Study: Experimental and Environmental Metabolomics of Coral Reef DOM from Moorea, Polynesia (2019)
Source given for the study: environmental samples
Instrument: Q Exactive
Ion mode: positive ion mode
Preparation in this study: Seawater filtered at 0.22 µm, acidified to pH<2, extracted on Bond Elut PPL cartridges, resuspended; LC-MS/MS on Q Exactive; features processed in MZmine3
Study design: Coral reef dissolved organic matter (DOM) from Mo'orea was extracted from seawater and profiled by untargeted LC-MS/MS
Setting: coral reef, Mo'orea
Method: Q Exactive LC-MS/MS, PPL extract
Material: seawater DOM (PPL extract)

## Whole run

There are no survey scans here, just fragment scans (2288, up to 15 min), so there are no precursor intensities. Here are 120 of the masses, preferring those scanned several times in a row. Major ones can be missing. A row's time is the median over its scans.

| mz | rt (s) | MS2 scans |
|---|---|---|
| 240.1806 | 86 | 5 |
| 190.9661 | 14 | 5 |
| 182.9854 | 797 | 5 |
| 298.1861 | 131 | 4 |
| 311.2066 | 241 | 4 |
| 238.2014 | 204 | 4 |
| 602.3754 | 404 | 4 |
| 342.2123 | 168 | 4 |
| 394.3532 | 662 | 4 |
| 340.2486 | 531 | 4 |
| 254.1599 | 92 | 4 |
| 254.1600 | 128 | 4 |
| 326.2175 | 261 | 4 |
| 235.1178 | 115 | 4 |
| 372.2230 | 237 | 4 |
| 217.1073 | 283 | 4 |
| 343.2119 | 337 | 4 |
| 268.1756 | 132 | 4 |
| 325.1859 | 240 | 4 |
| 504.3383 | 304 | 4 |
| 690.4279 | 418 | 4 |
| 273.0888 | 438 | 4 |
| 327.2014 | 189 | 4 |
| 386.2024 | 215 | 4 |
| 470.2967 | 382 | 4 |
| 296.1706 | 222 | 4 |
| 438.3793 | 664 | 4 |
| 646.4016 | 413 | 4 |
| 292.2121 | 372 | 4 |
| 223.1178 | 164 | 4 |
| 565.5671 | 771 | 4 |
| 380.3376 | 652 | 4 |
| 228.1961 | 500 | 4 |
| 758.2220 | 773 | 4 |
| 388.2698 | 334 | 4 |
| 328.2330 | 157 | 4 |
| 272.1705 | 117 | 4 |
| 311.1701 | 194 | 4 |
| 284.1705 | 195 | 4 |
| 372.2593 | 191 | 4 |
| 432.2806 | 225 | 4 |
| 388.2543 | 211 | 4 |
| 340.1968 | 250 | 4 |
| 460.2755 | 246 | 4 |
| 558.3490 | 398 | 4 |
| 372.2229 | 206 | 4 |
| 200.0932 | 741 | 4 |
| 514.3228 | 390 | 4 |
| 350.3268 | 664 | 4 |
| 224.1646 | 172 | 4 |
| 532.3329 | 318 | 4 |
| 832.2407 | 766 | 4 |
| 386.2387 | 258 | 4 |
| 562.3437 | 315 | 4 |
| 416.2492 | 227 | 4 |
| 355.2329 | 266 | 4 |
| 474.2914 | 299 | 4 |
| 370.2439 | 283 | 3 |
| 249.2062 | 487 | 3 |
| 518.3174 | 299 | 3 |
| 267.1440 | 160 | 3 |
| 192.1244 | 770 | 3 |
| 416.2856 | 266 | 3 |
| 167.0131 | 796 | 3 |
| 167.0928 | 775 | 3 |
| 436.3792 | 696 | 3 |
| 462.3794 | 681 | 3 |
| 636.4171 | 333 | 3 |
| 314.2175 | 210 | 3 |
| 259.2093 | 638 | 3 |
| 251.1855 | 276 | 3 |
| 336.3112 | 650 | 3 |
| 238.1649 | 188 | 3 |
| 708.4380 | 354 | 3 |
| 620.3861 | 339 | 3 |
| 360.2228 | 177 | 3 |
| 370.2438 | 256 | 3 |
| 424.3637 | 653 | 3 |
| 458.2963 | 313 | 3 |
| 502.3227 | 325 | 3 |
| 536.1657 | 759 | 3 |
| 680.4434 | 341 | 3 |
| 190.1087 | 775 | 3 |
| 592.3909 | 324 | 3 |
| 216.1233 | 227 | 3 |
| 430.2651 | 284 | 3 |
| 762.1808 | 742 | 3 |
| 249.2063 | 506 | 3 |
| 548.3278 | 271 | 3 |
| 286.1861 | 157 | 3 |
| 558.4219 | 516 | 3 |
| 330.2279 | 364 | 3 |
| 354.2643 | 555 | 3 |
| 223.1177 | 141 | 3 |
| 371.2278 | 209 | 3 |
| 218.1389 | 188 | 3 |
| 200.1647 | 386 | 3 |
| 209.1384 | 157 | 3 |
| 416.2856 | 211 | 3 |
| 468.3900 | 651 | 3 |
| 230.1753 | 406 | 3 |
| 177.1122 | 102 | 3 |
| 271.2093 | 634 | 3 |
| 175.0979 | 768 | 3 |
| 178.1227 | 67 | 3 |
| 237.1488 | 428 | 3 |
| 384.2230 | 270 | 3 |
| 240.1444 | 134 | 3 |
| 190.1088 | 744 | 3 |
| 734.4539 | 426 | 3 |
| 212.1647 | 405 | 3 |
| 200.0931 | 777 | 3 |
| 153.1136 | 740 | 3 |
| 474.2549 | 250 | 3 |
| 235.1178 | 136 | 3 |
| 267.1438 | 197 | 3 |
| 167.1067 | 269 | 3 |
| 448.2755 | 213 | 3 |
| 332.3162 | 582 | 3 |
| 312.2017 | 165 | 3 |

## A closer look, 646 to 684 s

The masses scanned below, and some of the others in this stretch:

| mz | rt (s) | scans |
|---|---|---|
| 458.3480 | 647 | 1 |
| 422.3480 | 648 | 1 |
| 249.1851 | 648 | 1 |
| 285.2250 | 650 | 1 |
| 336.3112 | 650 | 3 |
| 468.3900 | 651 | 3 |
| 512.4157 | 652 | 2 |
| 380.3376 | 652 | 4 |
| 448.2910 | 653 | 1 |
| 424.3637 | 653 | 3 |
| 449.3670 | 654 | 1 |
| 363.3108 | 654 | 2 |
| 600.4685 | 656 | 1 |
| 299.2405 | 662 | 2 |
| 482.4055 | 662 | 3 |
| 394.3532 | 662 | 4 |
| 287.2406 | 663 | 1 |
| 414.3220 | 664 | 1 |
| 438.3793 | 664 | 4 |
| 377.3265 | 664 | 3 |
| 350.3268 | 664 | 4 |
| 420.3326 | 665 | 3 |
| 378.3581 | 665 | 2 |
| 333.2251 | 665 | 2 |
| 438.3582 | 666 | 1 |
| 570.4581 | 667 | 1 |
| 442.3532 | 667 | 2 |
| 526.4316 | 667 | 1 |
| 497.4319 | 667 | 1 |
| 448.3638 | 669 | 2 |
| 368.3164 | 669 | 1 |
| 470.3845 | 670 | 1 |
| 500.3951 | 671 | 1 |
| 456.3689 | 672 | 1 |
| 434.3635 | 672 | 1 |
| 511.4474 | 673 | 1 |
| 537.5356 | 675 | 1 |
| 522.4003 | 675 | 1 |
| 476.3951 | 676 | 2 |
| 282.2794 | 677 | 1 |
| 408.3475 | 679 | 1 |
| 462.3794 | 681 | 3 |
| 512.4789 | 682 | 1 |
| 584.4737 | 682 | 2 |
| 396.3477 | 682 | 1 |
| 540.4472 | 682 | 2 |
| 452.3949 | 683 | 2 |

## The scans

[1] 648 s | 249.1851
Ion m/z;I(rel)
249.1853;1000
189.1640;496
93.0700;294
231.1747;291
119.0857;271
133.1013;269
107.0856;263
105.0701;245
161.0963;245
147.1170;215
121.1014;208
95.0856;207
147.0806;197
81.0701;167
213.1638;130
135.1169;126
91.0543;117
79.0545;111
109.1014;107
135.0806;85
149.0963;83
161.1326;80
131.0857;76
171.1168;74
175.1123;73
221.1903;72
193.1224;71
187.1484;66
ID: Composition C16H25O2+; not identified further.
Peak assignments: 79.0545 C6H7+; 81.0701 C6H9+; 91.0543 C7H7+; 93.0700 C7H9+; 95.0856 C7H11+; 105.0701 C8H9+; 107.0856 C8H11+; 109.1014 C8H13+; 119.0857 C9H11+; 121.1014 C9H13+; 131.0857 C10H11+; 133.1013 C10H13+; 135.0806 C9H11O+; 135.1169 C10H15+; 147.0806 C10H11O+; 147.1170 C11H15+; 149.0963 C10H13O+; 161.0963 C11H13O+; 161.1326 C12H17+; 171.1168 C13H15+; 175.1123 C12H15O+; 187.1484 C14H19+; 189.1640 C14H21+; 193.1224 C12H17O2+; 213.1638 C16H21+; 221.1903 C15H25O+; 231.1747 C16H23O+; 249.1853 C16H25O2+ precursor

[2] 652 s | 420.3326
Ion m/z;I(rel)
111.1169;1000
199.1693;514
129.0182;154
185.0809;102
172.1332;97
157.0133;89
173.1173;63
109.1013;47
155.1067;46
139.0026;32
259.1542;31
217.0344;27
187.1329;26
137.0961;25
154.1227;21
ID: Tentative composition C22H46NO6+.
Peak assignments: 109.1013 C8H13+; 111.1169 C8H15+; 129.0182 C5H5O4+; 155.1067 C9H15O2+; 172.1332 C9H18NO2+; 173.1173 C9H17O3+; 185.0809 C9H13O4+; 199.1693 C12H23O2+

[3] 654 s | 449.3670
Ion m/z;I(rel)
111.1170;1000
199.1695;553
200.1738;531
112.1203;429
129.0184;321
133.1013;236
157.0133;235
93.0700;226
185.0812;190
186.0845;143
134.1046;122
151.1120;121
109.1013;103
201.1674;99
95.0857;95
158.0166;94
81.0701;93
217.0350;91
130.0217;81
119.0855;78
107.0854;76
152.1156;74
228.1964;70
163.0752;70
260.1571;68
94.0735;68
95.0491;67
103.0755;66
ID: By mass alone: 157.0133 C6H5O5+, 151.1120 C10H15O+, 133.1013 C10H13+, 129.0184 C5H5O4+, 119.0855 C9H11+, 111.1170 C8H15+, 109.1013 C8H13+, 107.0854 C8H11+, 103.0755 C5H11O2+, 95.0857 C7H11+, 95.0491 C6H7O+, 93.0700 C7H9+, 81.0701 C6H9+.

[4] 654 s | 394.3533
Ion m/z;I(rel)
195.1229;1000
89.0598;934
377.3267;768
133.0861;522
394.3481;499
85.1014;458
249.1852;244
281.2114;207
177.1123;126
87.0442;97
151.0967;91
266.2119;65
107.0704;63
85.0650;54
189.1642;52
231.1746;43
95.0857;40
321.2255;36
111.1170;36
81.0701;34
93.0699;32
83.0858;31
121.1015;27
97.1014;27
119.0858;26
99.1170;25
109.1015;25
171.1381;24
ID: Likely formula C21H44O5 ([M+NH4]+, ion C21H48NO5+). Class: Organooxygen compounds.
Chance of each structure for C21H44O5 [M+NH4]+: 2-[2-[2-(2-tridecoxyethoxy)ethoxy]ethoxy]ethanol, CCCCCCCCCCCCCOCCOCCOCCOCCO (39%); 2-[2-[2-[2-(11-methyldodecoxy)ethoxy]ethoxy]ethoxy]ethanol, CC(C)CCCCCCCCCCOCCOCCOCCOCCO (11%); CCCCCCCCCC(C)CCOCCOCCOCCOCCO (in silico) (3%); something else (47%)
Peak assignments: 85.0650 C5H9O+; 85.1014 C6H13+; 87.0442 C4H7O2+; 107.0704 C4H11O3+; 151.0967 C6H15O4+; 189.1642 C14H21+; 195.1229 C8H19O5+; 377.3267 C21H45O5+

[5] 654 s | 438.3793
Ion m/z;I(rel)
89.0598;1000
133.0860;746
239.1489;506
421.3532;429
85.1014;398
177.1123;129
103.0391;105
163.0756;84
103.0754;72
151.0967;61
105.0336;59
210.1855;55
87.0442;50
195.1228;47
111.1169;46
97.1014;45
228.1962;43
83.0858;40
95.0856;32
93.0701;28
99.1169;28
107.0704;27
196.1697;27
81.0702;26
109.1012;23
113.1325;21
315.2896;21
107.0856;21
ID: Likely formula C23H48O6 ([M+NH4]+, ion C23H52NO6+).
Peak assignments: 83.0858 C6H11+; 85.1014 C6H13+; 87.0442 C4H7O2+; 97.1014 C7H13+; 103.0391 C4H7O3+; 103.0754 C5H11O2+; 105.0336 C7H5O+; 111.1169 C8H15+; 151.0967 C6H15O4+; 195.1228 C8H19O5+; 210.1855 C13H24NO+; 228.1962 C13H26NO2+; 239.1489 C10H23O6+; 421.3532 C23H49O6+

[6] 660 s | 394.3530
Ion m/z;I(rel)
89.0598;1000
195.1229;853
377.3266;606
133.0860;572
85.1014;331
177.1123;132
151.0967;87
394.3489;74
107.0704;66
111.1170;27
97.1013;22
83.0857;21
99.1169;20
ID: Likely formula C21H44O5 ([M+NH4]+, ion C21H48NO5+). Class: Organooxygen compounds.
Chance of each structure for C21H44O5 [M+NH4]+: 2-[2-[2-(2-tridecoxyethoxy)ethoxy]ethoxy]ethanol, CCCCCCCCCCCCCOCCOCCOCCOCCO (13%); 2-[2-[2-(2-tridecan-7-yloxyethoxy)ethoxy]ethoxy]ethanol, CCCCCCC(CCCCCC)OCCOCCOCCOCCO (6%); CCCCCCCCCCCC(C)OCCOCCOCCOCCO (in silico) (4%); something else (77%)
Peak assignments: 85.1014 C6H13+; 107.0704 C4H11O3+; 151.0967 C6H15O4+; 195.1229 C8H19O5+; 377.3266 C21H45O5+; 394.3489 C21H48NO5+ precursor

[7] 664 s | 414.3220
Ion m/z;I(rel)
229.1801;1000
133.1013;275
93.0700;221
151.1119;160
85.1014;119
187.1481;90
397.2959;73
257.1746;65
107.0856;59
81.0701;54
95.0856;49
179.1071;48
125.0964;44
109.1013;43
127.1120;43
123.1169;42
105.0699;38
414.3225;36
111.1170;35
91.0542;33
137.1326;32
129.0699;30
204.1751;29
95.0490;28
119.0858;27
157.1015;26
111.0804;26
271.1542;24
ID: Composition C23H44NO5+; not identified further.
Peak assignments: 81.0701 C6H9+; 85.1014 C6H13+; 93.0700 C7H9+; 95.0856 C7H11+; 107.0856 C8H11+; 109.1013 C8H13+; 123.1169 C9H15+; 125.0964 C8H13O+; 127.1120 C8H15O+; 133.1013 C10H13+; 151.1119 C10H15O+; 179.1071 C11H15O2+; 187.1481 C14H19+; 229.1801 C13H25O3+; 257.1746 C14H25O4+; 397.2959 C23H41O5+; 414.3225 C23H44NO5+ precursor

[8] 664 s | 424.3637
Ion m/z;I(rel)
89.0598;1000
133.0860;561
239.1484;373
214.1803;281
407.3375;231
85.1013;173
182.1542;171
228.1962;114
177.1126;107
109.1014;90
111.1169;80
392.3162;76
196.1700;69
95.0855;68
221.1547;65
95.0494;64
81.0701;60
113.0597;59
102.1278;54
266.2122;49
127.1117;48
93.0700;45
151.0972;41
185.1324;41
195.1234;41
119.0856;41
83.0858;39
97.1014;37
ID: Composition C22H50NO6+; not identified further.
Peak assignments: 81.0701 C6H9+; 85.1013 C6H13+; 93.0700 C7H9+; 95.0494 C6H7O+; 95.0855 C7H11+; 109.1014 C8H13+; 111.1169 C8H15+; 113.0597 C6H9O2+; 119.0856 C9H11+; 127.1117 C8H15O+; 151.0972 C6H15O4+; 182.1542 C11H20NO+; 185.1324 C14H17+; 195.1234 C8H19O5+; 196.1700 C12H22NO+; 214.1803 C12H24NO2+; 221.1547 C14H21O2+; 228.1962 C13H26NO2+; 239.1484 C10H23O6+; 407.3375 C22H47O6+

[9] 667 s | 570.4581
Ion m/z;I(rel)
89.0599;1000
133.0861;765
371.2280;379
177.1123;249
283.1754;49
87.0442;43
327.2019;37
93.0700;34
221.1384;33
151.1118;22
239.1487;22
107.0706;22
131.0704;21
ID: Likely formula C29H60O9 ([M+NH4]+, ion C29H64NO9+).
Chance of each structure for C29H60O9 [M+NH4]+: CCCCCCCCCCCC(C)OCCOCCOCCOCCOCCOCCOCCOCCO (26%); CCCCCCCCCCCCCOCCOCCOCCOCCOCCOCCOCCOCCO (14%); CCCCCCCCCCC(CC)OCCOCCOCCOCCOCCOCCOCCOCCO (in silico) (4%); CCCCCCC(CCCCCC)OCCOCCOCCOCCOCCOCCOCCOCCO (in silico) (3%); something else (53%)
Peak assignments: 87.0442 C4H7O2+; 89.0599 C4H9O2+; 133.0861 C6H13O3+; 177.1123 C8H17O4+; 283.1754 C12H27O7+; 371.2280 C16H35O9+

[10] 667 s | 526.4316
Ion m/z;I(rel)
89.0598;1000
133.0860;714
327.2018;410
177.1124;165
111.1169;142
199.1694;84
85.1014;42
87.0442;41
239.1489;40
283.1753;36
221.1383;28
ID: Likely formula C27H56O8 ([M+NH4]+, ion C27H60NO8+).
Chance of each structure for C27H56O8 [M+NH4]+: CCCCCCCCCCCCCOCCOCCOCCOCCOCCOCCOCCO (19%); CCCCCCCCCCCC(C)OCCOCCOCCOCCOCCOCCOCCO (in silico) (10%); something else (71%)
Peak assignments: 85.1014 C6H13+; 87.0442 C4H7O2+; 111.1169 C8H15+; 199.1694 C12H23O2+; 327.2018 C14H31O8+

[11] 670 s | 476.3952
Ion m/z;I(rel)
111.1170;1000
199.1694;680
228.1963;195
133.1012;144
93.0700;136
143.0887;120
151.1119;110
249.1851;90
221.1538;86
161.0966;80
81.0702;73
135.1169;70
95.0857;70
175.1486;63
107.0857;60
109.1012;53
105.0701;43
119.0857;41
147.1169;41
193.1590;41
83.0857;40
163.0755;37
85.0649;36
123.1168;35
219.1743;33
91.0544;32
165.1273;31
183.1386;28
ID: Ranked ion formulas (unconfirmed): C26H54NO6+, score 0.85. Top candidate: [M+NH4]+ of C26H50O6. If C26H54NO6+: fragments: 249.1851 C16H25O2+, 228.1963 C13H26NO2+, 221.1538 C14H21O2+, 199.1694 C12H23O2+, 193.1590 C13H21O+, 175.1486 C13H19+, 161.0966 C11H13O+, 151.1119 C10H15O+, 147.1169 C11H15+, 135.1169 C10H15+, 133.1012 C10H13+, 119.0857 C9H11+, 111.1170 C8H15+, 109.1012 C8H13+, 107.0857 C8H11+, 105.0701 C8H9+, 95.0857 C7H11+, 93.0700 C7H9+, 83.0857 C6H11+, 81.0702 C6H9+.

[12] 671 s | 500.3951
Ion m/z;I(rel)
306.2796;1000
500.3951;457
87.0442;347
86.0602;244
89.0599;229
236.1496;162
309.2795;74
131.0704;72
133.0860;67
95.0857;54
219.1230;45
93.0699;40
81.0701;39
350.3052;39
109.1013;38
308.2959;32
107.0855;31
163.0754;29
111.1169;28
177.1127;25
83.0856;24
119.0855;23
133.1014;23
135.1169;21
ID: Composition C28H54NO6+; not identified further. This scan alone may not settle the call.
Peak assignments: 87.0442 C4H7O2+; 93.0699 C7H9+; 95.0857 C7H11+; 131.0704 C6H11O3+; 219.1230 C10H19O5+; 236.1496 C10H22NO5+; 306.2796 C20H36NO+; 309.2795 C20H37O2+; 500.3951 C28H54NO6+ precursor

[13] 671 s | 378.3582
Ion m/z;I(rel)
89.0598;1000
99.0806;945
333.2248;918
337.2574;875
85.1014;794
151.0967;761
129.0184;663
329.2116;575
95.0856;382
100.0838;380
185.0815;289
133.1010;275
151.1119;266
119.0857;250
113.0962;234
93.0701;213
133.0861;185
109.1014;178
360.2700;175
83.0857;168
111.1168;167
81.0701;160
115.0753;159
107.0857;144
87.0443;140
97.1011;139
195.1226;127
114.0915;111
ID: Likely formula C21H44O4 ([M+NH4]+, ion C21H48NO4+).
Chance of each structure for C21H44O4 [M+NH4]+: 2-[2-(2-pentadecoxyethoxy)ethoxy]ethanol, CCCCCCCCCCCCCCCOCCOCCOCCO (27%); something else (73%)
Peak assignments: 81.0701 C6H9+; 83.0857 C6H11+; 85.1014 C6H13+; 87.0443 C4H7O2+; 93.0701 C7H9+; 95.0856 C7H11+; 97.1011 C7H13+; 99.0806 C6H11O+; 107.0857 C8H11+; 109.1014 C8H13+; 111.1168 C8H15+; 113.0962 C7H13O+; 115.0753 C6H11O2+; 119.0857 C9H11+; 133.1010 C10H13+; 151.0967 C6H15O4+; 151.1119 C10H15O+

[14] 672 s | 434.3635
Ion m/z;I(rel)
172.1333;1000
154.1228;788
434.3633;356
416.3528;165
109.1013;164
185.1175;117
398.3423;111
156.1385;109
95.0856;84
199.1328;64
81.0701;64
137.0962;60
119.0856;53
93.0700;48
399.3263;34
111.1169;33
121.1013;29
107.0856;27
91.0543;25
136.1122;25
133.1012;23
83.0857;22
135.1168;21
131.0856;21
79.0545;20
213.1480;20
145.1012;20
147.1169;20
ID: Composition C27H48NO3+; not identified further.
Peak assignments: 81.0701 C6H9+; 93.0700 C7H9+; 95.0856 C7H11+; 109.1013 C8H13+; 119.0856 C9H11+; 137.0962 C9H13O+; 154.1228 C9H16NO+; 156.1385 C9H18NO+; 172.1333 C9H18NO2+; 185.1175 C10H17O3+; 199.1328 C11H19O3+; 398.3423 C27H44NO+; 416.3528 C27H46NO2+; 434.3633 C27H48NO3+ precursor

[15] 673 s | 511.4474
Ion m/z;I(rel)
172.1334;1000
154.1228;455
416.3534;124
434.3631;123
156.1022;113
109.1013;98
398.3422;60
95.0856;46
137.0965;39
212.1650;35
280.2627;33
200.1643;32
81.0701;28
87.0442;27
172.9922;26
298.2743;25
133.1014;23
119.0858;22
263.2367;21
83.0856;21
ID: Composition C30H59N2O4+; not identified further.
Peak assignments: 95.0856 C7H11+; 109.1013 C8H13+; 154.1228 C9H16NO+; 156.1022 C8H14NO2+; 172.1334 C9H18NO2+; 398.3422 C27H44NO+; 416.3534 C27H46NO2+; 434.3631 C27H48NO3+

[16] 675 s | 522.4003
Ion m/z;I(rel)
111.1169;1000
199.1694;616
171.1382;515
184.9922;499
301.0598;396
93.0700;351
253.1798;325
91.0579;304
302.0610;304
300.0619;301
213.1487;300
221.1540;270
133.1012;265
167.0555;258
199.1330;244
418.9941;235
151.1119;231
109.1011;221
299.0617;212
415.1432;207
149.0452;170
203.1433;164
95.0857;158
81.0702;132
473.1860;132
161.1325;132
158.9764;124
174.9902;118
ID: Tentative composition C27H56NO8+.
Peak assignments: 81.0702 C6H9+; 93.0700 C7H9+; 95.0857 C7H11+; 109.1011 C8H13+; 111.1169 C8H15+; 133.1012 C10H13+; 149.0452 C5H9O5+; 151.1119 C10H15O+; 161.1325 C12H17+; 167.0555 C5H11O6+; 171.1382 C10H19O2+; 199.1330 C11H19O3+; 199.1694 C12H23O2+; 203.1433 C14H19O+; 213.1487 C12H21O3+; 221.1540 C14H21O2+; 253.1798 C15H25O3+

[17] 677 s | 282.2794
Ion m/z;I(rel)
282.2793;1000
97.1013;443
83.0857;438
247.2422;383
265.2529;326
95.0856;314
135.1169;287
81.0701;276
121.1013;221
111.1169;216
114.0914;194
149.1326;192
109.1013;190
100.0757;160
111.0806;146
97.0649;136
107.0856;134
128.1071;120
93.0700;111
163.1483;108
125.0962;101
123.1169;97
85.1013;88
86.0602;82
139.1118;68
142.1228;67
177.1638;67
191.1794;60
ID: Composition C18H36NO+; not identified further.
Peak assignments: 81.0701 C6H9+; 83.0857 C6H11+; 85.1013 C6H13+; 86.0602 C4H8NO+; 93.0700 C7H9+; 95.0856 C7H11+; 97.0649 C6H9O+; 97.1013 C7H13+; 100.0757 C5H10NO+; 107.0856 C8H11+; 109.1013 C8H13+; 111.0806 C7H11O+; 111.1169 C8H15+; 114.0914 C6H12NO+; 121.1013 C9H13+; 123.1169 C9H15+; 125.0962 C8H13O+; 128.1071 C7H14NO+; 135.1169 C10H15+; 139.1118 C9H15O+; 142.1228 C8H16NO+; 149.1326 C11H17+; 247.2422 C18H31+; 265.2529 C18H33O+; 282.2793 C18H36NO+ precursor

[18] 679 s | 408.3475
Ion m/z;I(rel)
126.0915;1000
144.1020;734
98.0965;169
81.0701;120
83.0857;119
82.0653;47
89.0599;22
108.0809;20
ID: Likely formula C25H45NO3 ([M+H]+, ion C25H46NO3+).
Peak assignments: 81.0701 C6H9+; 82.0653 C5H8N+; 83.0857 C6H11+; 98.0965 C6H12N+; 126.0915 C7H12NO+; 144.1020 C7H14NO2+

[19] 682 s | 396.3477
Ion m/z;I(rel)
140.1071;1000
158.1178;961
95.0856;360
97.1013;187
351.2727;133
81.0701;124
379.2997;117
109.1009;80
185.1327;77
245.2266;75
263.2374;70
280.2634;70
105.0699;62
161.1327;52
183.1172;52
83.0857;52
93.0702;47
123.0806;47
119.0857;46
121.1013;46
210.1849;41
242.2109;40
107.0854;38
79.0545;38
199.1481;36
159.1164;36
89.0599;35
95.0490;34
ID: Likely formula C24H45NO3 ([M+H]+, ion C24H46NO3+).
Chance of each structure for C24H45NO3 [M+H]+: 4-[(hexadecanoylamino)methyl]cyclohexane-1-carboxylic acid, CCCCCCCCCCCCCCCC(=O)NCC1CCC(C(=O)O)CC1 (21%); something else (79%)
Peak assignments: 81.0701 C6H9+; 83.0857 C6H11+; 93.0702 C7H9+; 95.0856 C7H11+; 97.1013 C7H13+; 105.0699 C8H9+; 109.1009 C8H13+; 119.0857 C9H11+; 121.1013 C9H13+; 123.0806 C8H11O+; 140.1071 C8H14NO+; 158.1178 C8H16NO2+; 161.1327 C12H17+; 183.1172 C14H15+; 185.1327 C14H17+; 210.1849 C13H24NO+; 263.2374 C18H31O+; 280.2634 C18H34NO+

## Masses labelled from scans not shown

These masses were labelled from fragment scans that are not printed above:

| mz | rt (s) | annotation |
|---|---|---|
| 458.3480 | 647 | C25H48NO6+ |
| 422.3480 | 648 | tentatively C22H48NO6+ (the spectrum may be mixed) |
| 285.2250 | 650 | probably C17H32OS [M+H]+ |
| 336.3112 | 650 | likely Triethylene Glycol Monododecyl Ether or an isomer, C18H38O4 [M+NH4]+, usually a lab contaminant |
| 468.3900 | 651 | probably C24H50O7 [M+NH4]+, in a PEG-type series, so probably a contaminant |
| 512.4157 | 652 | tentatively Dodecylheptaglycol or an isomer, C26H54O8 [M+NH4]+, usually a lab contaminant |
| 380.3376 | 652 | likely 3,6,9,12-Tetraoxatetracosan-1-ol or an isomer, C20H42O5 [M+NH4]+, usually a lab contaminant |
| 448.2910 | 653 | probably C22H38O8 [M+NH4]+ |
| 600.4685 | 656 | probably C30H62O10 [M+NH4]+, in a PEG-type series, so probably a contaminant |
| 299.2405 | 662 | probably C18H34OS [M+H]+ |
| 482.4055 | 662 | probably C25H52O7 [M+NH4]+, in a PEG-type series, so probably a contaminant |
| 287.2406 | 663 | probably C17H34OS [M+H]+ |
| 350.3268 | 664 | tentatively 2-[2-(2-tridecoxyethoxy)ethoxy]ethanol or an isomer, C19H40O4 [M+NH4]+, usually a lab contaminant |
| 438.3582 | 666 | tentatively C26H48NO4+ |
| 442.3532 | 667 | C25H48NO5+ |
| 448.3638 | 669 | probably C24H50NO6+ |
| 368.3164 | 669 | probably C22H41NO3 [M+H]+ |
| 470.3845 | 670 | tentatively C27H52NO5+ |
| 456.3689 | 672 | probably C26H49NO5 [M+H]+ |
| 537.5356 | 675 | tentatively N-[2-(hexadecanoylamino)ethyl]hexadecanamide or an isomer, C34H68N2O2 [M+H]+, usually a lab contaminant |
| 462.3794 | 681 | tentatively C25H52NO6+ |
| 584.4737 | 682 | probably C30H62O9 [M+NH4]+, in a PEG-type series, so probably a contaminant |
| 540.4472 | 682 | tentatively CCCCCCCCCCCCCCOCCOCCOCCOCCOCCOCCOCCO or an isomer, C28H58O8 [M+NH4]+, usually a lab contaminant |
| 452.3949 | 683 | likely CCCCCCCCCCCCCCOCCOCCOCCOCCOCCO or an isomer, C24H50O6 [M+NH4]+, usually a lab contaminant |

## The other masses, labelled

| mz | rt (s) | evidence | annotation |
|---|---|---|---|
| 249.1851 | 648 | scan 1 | C16H25O2+ |
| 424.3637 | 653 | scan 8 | C22H50NO6+, in a PEG-type series, so probably a contaminant |
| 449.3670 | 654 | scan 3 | no label |
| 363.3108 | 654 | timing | probably [M+H]+ of the molecule that gives 380.3376 (likely 3,6,9,12-Tetraoxatetracosan-1-ol or an isomer), usually a lab contaminant |
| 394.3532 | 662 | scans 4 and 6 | probably C21H44O5 [M+NH4]+, in a PEG-type series, so probably a contaminant |
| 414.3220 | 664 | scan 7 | C23H44NO5+ |
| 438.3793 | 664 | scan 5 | probably C23H48O6 [M+NH4]+, in a PEG-type series, so probably a contaminant |
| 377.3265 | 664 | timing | probably [M+H]+ of the molecule that gives 394.3532 (C21H44O5), in a PEG-type series, so probably a contaminant |
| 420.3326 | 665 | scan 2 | tentatively C22H46NO6+ |
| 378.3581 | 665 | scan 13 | probably C21H44O4 [M+NH4]+ |
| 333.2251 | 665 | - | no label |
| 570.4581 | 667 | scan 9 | probably C29H60O9 [M+NH4]+, in a PEG-type series, so probably a contaminant |
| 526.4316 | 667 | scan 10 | probably C27H56O8 [M+NH4]+, in a PEG-type series, so probably a contaminant |
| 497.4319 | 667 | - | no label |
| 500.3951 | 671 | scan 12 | probably C28H54NO6+ |
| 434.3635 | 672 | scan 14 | C27H48NO3+ |
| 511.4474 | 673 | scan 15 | C30H59N2O4+ |
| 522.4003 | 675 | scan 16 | tentatively C27H56NO8+ |
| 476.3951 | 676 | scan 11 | no label |
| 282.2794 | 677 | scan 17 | C18H36NO+ |
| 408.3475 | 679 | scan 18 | probably C25H45NO3 [M+H]+ |
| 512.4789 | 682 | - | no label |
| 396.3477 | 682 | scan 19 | probably C24H45NO3 [M+H]+ |

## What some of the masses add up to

- At 652 s, 2 masses probably come from one molecule, likely 3,6,9,12-Tetraoxatetracosan-1-ol or an isomer (C20H42O5), usually a lab contaminant: 380.3376 [M+NH4]+ and 363.3108 [M+H]+.
- At 662 s, 2 masses probably come from one molecule, C21H44O5, in a PEG-type series, so probably a contaminant: 394.3532 [M+NH4]+ and 377.3265 [M+H]+.